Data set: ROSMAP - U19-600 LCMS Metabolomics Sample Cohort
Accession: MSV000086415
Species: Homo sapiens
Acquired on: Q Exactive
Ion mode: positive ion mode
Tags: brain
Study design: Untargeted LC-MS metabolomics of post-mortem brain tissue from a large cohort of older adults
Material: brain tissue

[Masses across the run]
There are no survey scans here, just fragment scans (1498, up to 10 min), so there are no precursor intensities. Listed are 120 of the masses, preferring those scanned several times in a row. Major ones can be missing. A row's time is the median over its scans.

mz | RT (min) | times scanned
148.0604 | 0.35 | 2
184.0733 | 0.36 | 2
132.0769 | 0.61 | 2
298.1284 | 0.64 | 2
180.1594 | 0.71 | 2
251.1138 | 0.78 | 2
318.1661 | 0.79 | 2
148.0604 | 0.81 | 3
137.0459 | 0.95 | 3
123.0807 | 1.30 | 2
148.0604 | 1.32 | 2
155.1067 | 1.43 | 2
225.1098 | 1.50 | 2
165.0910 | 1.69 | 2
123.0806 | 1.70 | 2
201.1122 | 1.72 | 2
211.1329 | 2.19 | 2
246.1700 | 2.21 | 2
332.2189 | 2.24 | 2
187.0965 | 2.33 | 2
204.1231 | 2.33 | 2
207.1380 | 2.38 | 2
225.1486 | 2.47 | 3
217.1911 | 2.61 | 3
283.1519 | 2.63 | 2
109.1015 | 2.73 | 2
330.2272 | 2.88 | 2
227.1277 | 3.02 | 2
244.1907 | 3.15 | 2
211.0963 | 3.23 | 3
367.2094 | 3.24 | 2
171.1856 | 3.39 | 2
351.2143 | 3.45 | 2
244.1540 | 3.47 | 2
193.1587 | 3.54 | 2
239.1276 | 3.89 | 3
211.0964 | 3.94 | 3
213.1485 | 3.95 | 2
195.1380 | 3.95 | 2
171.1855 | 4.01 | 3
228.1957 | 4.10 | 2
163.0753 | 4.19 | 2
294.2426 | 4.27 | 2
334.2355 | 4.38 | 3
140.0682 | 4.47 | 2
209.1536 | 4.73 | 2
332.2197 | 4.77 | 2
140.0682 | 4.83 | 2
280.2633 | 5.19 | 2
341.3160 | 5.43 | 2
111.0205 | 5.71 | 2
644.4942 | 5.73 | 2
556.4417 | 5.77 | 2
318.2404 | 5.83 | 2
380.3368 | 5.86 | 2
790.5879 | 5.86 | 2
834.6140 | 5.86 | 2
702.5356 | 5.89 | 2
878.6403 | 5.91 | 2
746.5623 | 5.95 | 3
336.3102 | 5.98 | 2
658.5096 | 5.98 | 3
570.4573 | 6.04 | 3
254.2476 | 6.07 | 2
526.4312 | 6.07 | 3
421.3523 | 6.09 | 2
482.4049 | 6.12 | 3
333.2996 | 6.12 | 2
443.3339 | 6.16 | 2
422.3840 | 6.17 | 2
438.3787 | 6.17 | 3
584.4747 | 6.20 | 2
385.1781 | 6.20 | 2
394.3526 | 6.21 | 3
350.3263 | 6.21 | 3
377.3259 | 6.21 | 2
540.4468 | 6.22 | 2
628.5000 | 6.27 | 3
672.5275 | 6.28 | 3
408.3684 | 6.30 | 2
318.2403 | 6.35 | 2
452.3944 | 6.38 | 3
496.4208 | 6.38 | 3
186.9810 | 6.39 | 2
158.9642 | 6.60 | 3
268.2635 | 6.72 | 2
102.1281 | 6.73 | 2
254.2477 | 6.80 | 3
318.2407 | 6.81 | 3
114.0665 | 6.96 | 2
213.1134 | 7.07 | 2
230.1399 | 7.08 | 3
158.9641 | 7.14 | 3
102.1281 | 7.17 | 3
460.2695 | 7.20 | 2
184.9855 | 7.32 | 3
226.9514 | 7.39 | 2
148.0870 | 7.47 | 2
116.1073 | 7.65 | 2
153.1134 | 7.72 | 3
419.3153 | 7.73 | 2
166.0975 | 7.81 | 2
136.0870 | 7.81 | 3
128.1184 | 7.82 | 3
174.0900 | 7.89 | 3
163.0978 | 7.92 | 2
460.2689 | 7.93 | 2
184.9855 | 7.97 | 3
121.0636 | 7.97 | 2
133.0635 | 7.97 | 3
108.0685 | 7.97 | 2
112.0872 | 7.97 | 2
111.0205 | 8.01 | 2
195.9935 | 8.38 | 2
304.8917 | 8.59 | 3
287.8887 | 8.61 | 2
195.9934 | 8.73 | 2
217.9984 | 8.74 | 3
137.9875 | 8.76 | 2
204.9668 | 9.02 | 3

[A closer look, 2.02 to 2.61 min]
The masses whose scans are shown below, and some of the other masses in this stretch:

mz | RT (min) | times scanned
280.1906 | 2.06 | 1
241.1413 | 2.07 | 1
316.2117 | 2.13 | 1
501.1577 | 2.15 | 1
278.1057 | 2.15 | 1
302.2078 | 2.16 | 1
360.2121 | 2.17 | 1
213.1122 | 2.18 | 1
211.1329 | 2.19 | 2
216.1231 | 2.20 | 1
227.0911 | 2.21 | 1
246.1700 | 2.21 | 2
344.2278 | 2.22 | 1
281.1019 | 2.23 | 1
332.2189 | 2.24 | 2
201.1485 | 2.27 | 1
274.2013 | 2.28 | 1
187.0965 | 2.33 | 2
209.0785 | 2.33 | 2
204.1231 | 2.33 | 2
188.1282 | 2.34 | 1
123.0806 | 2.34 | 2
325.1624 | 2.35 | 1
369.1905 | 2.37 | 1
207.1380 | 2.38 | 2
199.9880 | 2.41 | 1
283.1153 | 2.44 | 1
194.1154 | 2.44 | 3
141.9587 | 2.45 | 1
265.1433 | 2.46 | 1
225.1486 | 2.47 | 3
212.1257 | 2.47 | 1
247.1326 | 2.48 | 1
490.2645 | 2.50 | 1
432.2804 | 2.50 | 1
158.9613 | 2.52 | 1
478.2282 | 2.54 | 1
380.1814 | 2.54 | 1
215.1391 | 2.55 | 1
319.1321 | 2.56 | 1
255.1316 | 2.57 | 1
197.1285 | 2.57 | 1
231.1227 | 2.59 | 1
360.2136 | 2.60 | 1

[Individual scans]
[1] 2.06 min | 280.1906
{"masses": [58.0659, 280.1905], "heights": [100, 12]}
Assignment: [M+H]+ of C16H25NO3; best candidate, uncertain: Axomadol, COc1cccc(C2(O)CC(O)CCC2CN(C)C)c1. This scan alone may not settle the call. (p = 0.67).
Chance of each structure for C16H25NO3 [M+H]+:
67% Axomadol, COc1cccc(C2(O)CC(O)CCC2CN(C)C)c1
33% other

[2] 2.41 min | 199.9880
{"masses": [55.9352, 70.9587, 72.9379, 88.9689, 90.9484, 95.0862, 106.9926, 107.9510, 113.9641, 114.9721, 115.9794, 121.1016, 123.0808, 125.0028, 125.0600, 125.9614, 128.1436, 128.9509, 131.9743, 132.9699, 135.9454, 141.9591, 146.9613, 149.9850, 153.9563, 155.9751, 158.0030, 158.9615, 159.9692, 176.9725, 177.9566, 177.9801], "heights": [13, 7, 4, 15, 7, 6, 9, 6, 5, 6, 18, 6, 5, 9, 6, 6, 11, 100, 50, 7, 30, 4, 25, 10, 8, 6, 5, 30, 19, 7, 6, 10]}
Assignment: Likely inorganic or metal-containing ion. (p = 0.80)

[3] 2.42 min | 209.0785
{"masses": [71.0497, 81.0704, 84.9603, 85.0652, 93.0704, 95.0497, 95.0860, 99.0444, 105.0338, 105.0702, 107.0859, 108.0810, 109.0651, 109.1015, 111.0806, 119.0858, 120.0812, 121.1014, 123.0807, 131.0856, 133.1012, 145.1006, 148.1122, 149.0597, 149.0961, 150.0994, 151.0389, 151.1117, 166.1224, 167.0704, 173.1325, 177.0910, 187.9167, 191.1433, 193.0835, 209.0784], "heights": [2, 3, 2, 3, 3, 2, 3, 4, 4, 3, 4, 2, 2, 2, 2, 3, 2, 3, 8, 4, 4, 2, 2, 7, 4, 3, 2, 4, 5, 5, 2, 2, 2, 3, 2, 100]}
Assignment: Low-mass fragments fit 123.0807 C8H11O+, 107.0859 C8H11+, 99.0444 C5H7O2+, 95.0860 C7H11+, 93.0704 C7H9+.

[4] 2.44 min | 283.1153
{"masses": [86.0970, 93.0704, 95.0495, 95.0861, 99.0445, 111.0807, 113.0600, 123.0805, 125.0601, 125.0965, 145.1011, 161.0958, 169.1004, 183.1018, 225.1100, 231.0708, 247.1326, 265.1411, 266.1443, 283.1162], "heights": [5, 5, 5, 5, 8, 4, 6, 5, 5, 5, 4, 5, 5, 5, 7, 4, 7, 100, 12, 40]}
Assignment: Tentative composition C12H20NaO6+. This ion alone may not settle the call.

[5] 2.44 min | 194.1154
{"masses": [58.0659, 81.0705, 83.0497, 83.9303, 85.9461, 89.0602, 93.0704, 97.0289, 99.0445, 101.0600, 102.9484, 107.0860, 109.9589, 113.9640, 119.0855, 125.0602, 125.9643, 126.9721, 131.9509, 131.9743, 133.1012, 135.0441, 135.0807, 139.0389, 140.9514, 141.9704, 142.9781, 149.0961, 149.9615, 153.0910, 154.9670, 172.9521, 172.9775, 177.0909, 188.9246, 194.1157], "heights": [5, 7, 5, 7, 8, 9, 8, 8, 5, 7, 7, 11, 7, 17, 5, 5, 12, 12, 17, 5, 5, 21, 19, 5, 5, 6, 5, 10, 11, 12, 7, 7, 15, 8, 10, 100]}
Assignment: Likely inorganic or metal-containing ion. This scan alone may not settle the call. (p = 0.78)

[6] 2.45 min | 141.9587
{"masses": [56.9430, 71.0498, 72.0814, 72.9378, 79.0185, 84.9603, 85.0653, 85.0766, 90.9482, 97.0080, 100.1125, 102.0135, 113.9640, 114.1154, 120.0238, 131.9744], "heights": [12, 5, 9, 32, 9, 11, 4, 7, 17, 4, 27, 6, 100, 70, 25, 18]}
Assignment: Likely inorganic or metal-containing ion. (p = 0.80)

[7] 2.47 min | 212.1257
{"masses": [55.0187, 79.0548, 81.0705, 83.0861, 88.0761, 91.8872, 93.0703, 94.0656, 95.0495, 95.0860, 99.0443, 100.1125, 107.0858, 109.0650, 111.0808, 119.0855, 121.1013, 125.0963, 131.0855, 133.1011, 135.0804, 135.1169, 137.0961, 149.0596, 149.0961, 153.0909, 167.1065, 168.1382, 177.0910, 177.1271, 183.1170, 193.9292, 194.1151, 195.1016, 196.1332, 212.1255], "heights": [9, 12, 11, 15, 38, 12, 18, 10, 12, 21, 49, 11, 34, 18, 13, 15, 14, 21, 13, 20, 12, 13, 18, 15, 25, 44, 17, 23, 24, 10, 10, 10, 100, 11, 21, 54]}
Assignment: Formula candidates: C9H19NNaO3+, score 0.27. Precursor loses H2O to 194.1151. Low-mass fragments fit 100.1125 C6H14N+, 88.0761 C4H10NO+, 83.0861 C6H11+.

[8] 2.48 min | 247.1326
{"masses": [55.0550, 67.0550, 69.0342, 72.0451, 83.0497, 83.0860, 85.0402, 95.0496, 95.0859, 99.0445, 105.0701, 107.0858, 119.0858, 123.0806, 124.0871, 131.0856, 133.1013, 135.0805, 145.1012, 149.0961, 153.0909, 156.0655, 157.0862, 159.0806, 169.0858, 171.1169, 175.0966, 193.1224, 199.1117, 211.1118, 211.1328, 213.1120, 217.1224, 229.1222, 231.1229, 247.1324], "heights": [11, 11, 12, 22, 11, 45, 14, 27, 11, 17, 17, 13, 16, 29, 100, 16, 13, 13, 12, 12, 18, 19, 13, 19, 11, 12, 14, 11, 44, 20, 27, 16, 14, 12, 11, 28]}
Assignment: Composition C15H19O3+; not identified further. (p = 0.99)

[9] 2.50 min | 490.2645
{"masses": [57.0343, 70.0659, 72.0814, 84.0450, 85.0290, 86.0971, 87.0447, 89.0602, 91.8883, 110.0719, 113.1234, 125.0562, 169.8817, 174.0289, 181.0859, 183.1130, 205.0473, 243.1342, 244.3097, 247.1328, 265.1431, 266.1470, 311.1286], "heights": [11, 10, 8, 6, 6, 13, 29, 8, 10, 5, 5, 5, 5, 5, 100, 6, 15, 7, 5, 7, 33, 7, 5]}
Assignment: Ion C23H40NO10+, likely [M+NH4]+ of C23H36O10; structure open. This scan alone may not settle the call. (p = 0.75)

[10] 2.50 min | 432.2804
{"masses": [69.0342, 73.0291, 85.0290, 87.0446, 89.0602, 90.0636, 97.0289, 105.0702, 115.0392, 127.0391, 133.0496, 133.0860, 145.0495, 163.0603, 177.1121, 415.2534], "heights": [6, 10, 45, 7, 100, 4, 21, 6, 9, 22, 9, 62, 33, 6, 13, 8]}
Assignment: [M+NH4]+ of C18H38O10; best candidate, uncertain: Nonaethylene glycol, OCCOCCOCCOCCOCCOCCOCCOCCOCCO. (p = 0.68). Likely class: Organooxygen compounds.
Chance of each structure for C18H38O10 [M+NH4]+:
68% Nonaethylene glycol, OCCOCCOCCOCCOCCOCCOCCOCCOCCO
32% other

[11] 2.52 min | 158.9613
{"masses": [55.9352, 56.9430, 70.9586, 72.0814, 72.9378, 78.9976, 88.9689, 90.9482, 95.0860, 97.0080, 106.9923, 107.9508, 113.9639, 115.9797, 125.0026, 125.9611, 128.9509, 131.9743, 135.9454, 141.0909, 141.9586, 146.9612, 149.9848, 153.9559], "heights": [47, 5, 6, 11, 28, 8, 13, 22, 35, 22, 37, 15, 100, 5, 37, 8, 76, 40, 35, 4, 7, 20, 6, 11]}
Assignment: Likely salt cluster ion. (p = 0.80)

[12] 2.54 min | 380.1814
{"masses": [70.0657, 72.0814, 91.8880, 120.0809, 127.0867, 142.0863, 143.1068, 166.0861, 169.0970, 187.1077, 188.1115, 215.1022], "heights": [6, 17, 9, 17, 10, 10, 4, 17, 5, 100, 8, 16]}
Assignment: Tentatively Asp-Val-Phe, CC(C)C(NC(=O)C(N)CC(=O)O)C(=O)NC(Cc1ccccc1)C(=O)O or a related isomer (C18H25N3O6, [M+H]+). (p = 0.67) Likely class: Polypeptides.

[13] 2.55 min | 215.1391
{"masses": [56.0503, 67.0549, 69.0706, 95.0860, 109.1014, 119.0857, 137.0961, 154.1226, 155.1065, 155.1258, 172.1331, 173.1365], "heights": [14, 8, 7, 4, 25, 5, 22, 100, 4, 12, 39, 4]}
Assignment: [M+H]+ of C10H18N2O3, probably Dethiobiotin, CC1NC(=O)NC1CCCCCC(=O)O. (p = 0.78).
Chance of each structure for C10H18N2O3 [M+H]+:
78% Dethiobiotin, CC1NC(=O)NC1CCCCCC(=O)O
22% other

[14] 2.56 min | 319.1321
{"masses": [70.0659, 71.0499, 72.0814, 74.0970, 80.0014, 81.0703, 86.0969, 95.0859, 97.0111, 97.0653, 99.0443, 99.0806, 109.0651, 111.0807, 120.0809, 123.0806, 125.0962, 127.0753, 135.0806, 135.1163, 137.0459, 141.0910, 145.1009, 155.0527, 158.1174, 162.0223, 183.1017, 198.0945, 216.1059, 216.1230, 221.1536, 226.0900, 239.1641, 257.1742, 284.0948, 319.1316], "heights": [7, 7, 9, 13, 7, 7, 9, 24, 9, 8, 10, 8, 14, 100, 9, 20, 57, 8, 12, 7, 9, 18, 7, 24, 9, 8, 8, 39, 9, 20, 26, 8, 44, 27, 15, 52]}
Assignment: Tentative composition C13H23N2O5S+. (p = 0.61).
Chance of each structure for C13H22N2O5S [M+H]+:
12% O=C(O)CCCCCCC1NC(C(=O)NCC(=O)O)CS1 (in silico)
88% other

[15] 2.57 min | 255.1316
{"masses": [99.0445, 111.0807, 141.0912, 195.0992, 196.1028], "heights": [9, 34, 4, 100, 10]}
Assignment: Low-mass fragments fit 111.0807 C7H11O+, 99.0445 C5H7O2+.

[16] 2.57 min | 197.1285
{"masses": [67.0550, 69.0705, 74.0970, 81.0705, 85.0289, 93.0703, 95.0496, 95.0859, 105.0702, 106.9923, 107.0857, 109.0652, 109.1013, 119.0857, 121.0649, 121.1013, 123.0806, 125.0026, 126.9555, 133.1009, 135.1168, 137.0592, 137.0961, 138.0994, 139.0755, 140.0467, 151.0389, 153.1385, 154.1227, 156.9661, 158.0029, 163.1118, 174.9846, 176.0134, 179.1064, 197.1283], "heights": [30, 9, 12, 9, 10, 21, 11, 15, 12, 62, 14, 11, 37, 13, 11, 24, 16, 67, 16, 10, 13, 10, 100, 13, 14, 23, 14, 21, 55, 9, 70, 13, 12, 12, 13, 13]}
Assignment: Tentative composition C10H17N2O2+. (p = 0.76)

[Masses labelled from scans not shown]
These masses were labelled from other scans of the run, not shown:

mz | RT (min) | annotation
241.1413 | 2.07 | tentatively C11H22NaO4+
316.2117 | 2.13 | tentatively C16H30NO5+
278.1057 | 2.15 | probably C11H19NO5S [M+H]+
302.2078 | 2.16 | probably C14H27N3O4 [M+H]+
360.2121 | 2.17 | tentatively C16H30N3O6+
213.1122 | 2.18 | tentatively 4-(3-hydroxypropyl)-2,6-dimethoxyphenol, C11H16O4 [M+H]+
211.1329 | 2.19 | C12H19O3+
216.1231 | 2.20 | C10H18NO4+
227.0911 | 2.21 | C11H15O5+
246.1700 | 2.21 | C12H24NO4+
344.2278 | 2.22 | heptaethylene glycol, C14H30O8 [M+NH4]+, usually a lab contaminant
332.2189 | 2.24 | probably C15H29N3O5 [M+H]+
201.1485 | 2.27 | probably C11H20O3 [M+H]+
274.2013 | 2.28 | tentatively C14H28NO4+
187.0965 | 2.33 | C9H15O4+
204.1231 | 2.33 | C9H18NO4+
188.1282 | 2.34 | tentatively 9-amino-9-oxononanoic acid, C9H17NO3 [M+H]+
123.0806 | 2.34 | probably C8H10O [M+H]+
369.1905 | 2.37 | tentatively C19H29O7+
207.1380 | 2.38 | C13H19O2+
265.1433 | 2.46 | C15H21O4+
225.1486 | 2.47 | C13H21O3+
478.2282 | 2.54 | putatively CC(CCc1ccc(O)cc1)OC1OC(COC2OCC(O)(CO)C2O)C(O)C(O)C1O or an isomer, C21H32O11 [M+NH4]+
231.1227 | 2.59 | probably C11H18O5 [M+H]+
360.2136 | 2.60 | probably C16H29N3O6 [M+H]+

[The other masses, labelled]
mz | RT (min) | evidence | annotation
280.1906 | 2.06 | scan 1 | tentatively Axomadol, C16H25NO3 [M+H]+
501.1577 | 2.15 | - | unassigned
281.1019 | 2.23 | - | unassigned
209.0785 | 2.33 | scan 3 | unassigned
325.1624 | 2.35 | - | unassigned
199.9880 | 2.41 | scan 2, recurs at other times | probably an inorganic or metal-containing ion (perhaps background, or a peak's tail)
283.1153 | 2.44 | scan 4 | tentatively C12H20NaO6+
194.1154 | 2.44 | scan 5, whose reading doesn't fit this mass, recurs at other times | unassigned (perhaps background, or a peak's tail)
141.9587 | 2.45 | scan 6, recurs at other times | probably an inorganic or metal-containing ion (perhaps background, or a peak's tail)
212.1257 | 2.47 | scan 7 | unassigned
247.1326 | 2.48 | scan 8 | C15H19O3+
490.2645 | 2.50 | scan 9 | probably C23H36O10 [M+NH4]+
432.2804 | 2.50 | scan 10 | tentatively Nonaethylene glycol, C18H38O10 [M+NH4]+, usually a lab contaminant
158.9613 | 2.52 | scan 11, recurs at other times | probably a salt cluster ion (perhaps background, or a peak's tail)
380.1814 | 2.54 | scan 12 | tentatively Asp-Val-Phe or an isomer, C18H25N3O6 [M+H]+
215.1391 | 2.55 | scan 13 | likely Dethiobiotin, C10H18N2O3 [M+H]+
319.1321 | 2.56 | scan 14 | tentatively C13H23N2O5S+
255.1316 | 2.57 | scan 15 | unassigned
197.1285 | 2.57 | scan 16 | tentatively C10H17N2O2+